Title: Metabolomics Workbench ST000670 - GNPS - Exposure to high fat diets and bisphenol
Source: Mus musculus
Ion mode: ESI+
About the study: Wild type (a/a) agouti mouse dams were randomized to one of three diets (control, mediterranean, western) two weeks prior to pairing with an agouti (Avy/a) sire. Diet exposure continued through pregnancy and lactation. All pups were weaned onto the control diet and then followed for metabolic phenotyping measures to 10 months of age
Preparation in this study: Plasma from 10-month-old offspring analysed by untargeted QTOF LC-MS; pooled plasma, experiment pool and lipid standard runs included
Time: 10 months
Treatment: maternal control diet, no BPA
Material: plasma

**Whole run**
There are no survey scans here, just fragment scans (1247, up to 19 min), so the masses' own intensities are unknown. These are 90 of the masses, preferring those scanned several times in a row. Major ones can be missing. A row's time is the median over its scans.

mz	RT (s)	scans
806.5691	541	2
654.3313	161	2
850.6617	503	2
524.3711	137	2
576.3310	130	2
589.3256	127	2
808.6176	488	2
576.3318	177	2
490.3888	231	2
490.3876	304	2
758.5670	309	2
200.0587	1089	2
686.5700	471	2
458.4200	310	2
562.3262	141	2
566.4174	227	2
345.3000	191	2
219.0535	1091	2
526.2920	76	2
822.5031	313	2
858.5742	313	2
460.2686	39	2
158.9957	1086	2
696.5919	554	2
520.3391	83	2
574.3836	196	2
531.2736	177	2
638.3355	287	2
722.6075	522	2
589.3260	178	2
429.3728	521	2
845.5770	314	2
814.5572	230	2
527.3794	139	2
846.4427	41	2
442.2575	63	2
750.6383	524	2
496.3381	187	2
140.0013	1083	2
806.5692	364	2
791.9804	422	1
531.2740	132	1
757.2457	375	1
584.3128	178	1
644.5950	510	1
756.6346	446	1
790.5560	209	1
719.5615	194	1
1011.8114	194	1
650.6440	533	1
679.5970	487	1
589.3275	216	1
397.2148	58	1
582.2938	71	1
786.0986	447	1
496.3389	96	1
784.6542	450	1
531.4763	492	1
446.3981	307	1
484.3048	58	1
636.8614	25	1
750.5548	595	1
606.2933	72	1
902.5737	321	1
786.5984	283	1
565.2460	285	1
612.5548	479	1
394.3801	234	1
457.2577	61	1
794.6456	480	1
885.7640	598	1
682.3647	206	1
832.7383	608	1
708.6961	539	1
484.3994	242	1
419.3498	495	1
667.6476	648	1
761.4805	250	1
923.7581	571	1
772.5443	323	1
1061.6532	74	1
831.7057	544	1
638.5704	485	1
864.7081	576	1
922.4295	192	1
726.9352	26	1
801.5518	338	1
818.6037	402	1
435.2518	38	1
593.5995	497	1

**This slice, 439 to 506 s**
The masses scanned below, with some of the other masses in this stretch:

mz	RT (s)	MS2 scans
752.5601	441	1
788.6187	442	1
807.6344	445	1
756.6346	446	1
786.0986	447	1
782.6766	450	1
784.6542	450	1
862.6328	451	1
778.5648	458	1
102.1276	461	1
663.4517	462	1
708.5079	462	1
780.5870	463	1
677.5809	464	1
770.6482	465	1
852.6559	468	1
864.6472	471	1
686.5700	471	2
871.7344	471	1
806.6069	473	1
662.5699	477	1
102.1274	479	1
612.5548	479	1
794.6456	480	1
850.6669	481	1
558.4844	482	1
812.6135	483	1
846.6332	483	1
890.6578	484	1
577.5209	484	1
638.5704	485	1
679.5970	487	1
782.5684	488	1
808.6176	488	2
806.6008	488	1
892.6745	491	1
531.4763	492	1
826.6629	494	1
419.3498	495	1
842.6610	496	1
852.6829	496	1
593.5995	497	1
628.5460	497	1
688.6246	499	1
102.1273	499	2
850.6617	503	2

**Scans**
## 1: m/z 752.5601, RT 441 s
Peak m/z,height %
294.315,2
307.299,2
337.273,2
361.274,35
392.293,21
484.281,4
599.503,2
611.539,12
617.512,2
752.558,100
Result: [M+H]+ of PE O-38:5, C43H78NO7P. (p = 0.99).
Peak formulas, by exact mass: 294.315 C20H40N+; 307.299 C21H39O+; 337.273 C21H37O3+; 361.274 C23H37O3+; 484.281 C25H43NO6P+; 599.503 C39H67O4+ (C4H12NO3P lost); 611.539 C41H71O3+ (C2H8NO4P lost); 752.558 C43H79NO7P+ (precursor)

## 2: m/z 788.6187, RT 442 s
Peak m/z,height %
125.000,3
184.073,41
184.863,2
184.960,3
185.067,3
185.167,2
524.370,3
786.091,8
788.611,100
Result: PC 36:1, C44H86NO8P, [M+H]+; phosphatidylcholine by its class-specific fragments. Sum composition; the individual chains are not resolved.
Peak formulas, by exact mass: 125.000 C2H6O4P+; 184.073 C5H15NO4P+; 524.370 C26H55NO7P+; 788.611 C44H87NO8P+ (precursor)

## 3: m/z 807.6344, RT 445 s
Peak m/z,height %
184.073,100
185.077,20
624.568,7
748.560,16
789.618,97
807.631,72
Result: Tentatively the lipid SM 42:5;O2 (C47H87N2O6P, [M+H]+).

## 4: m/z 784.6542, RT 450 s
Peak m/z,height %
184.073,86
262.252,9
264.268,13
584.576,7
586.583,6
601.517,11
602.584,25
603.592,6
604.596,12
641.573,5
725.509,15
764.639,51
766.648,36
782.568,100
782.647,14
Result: Losses from the precursor: H2O to 766.648, C6H12O6 to 604.596. Formula: undetermined. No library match.

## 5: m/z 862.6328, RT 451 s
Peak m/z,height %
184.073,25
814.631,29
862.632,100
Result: Best ion formula, uncertain: C50H89NO8P+.

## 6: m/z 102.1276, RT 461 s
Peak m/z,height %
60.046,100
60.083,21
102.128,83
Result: Best ion formula, uncertain: C6H16N+. Some main peaks are unassigned, so the spectrum may be mixed.

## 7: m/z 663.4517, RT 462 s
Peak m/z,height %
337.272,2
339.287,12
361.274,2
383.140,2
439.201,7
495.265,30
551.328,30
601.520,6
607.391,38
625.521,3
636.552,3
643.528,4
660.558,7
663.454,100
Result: Likely Tris(2,4-di-tert-butylphenyl)phosphate, CC(C)(C)c1ccc(OP(=O)(Oc2ccc(C(C)(C)C)cc2C(C)(C)C)Oc2ccc(C(C)(C)C)cc2C(C)(C)C)c(C(C)(C)C)c1 (C42H63O4P, [M+H]+). (p = 0.76).
Candidates for C42H63O4P [M+H]+, with the chance of each: Tris(2,4-di-tert-butylphenyl)phosphate, CC(C)(C)c1ccc(OP(=O)(Oc2ccc(C(C)(C)C)cc2C(C)(C)C)Oc2ccc(C(C)(C)C)cc2C(C)(C)C)c(C(C)(C)C)c1 (0.76); tris(3,5-ditert-butylphenyl) phosphate, CC(C)(C)c1cc(OP(=O)(Oc2cc(C(C)(C)C)cc(C(C)(C)C)c2)Oc2cc(C(C)(C)C)cc(C(C)(C)C)c2)cc(C(C)(C)C)c1 (0.04); something else (0.20)
Peak formulas, by exact mass: 383.140 C22H24O4P+; 439.201 C26H32O4P+; 495.265 C30H40O4P+ (C12H24 lost); 551.328 C34H48O4P+ (C8H16 lost); 607.391 C38H56O4P+ (C4H8 lost); 663.454 C42H64O4P+ (precursor)

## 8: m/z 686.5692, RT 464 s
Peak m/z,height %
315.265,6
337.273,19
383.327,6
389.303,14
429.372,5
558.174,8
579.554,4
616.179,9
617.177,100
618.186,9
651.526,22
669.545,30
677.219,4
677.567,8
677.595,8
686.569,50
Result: Best ion formula, uncertain: C43H76NO5+.

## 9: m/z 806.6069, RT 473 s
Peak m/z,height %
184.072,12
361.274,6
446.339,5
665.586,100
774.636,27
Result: Ion formula C47H85NO7P+; adduct and structure open.

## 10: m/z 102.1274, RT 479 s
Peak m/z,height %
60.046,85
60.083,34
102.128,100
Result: Best ion formula, uncertain: C6H16N+.

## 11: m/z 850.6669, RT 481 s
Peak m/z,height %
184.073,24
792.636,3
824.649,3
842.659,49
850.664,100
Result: Best ion formula, uncertain: C50H93NO7P+.

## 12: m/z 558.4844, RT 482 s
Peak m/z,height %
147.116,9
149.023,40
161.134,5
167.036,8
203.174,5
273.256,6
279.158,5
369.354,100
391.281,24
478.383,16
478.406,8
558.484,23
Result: Best ion formula, uncertain: C36H64NO3+. A better scan would help confirm this. (p = 0.81).
Peak formulas, by exact mass: 149.023 C8H5O3+; 273.256 C20H33+; 369.354 C27H45+ (C9H19NO3 lost); 478.406 C33H52NO+; 558.484 C36H64NO3+ (precursor)

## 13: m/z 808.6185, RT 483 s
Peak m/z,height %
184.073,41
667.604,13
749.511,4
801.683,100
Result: Best ion formula, uncertain: C47H87NO7P+. A better scan would help confirm this.

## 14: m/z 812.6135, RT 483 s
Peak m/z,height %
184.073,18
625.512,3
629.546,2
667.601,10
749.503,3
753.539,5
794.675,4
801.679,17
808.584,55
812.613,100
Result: Best ion formula, uncertain: C44H88NNaO8P+.

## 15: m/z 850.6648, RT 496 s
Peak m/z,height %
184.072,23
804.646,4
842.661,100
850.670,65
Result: Best ion formula, uncertain: C50H93NO7P+. Some main peaks are unassigned, so the spectrum may be mixed.

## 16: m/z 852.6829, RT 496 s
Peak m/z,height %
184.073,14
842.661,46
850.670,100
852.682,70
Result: Best ion formula, uncertain: C50H95NO7P+. A better scan would help confirm this.

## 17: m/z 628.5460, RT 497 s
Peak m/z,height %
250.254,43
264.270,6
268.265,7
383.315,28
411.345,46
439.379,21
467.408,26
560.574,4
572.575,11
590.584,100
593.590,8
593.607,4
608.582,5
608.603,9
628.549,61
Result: Best ion formula, uncertain: C37H74NO6+. A better scan would help confirm this. (p = 0.72).
Peak formulas, by exact mass: 250.254 C17H32N+; 264.270 C18H34N+; 268.265 C17H34NO+; 383.315 C23H43O4+; 411.345 C25H47O4+; 439.379 C27H51O4+ (C10H23NO2 lost); 467.408 C29H55O4+ (C8H19NO2 lost); 628.549 C37H74NO6+ (precursor)

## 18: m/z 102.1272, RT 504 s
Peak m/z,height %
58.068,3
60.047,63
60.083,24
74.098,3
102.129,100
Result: Best ion formula, uncertain: C6H16N+.

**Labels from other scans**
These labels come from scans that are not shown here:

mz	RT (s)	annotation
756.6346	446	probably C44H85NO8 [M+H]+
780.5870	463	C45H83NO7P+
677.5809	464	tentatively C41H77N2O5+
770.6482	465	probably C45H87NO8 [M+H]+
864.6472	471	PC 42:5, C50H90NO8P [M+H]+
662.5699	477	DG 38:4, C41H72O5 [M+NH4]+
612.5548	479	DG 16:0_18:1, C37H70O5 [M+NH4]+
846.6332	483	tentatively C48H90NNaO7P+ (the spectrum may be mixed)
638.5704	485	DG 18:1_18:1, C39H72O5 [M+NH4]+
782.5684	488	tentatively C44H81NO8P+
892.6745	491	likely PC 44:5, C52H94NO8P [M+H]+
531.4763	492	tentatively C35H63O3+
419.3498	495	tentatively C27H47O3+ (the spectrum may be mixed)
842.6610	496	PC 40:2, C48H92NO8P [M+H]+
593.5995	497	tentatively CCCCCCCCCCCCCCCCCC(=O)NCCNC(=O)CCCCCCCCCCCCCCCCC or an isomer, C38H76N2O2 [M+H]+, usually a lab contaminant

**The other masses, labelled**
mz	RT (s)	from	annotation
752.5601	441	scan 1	PE O-38:5, C43H78NO7P [M+H]+
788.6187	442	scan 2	PC 36:1, C44H86NO8P [M+H]+
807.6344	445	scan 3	tentatively SM 42:5;O2, C47H87N2O6P [M+H]+
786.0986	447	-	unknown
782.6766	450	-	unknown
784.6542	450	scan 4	unknown
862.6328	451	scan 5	tentatively C50H89NO8P+
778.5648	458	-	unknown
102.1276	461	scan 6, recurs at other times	tentatively C6H16N+ (the spectrum may be mixed) (perhaps background, or a peak's tail)
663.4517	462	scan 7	likely Tris(2,4-di-tert-butylphenyl)phosphate, C42H63O4P [M+H]+, usually a lab contaminant
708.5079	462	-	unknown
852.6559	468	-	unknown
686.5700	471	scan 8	tentatively C43H76NO5+
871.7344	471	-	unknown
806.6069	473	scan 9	probably C47H85NO7P+
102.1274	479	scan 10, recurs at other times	tentatively C6H16N+ (perhaps background, or a peak's tail)
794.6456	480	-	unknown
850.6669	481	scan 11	tentatively C50H93NO7P+
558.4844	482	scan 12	tentatively C36H64NO3+
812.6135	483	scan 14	tentatively C44H88NNaO8P+
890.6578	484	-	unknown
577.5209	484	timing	probably [M+H-H2O]+ of the molecule that gives 612.5548 (DG 16:0_18:1)
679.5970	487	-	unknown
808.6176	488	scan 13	tentatively C47H87NO7P+
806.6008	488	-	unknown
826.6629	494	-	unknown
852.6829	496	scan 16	tentatively C50H95NO7P+
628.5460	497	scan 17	tentatively C37H74NO6+
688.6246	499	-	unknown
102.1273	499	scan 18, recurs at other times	tentatively C6H16N+ (perhaps background, or a peak's tail)
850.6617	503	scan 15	tentatively C50H93NO7P+ (the spectrum may be mixed)

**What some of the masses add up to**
- At 479 s, 2 masses probably come from one molecule, DG 16:0_18:1 (C37H70O5): 612.5548 [M+NH4]+ and 577.5209 [M+H-H2O]+.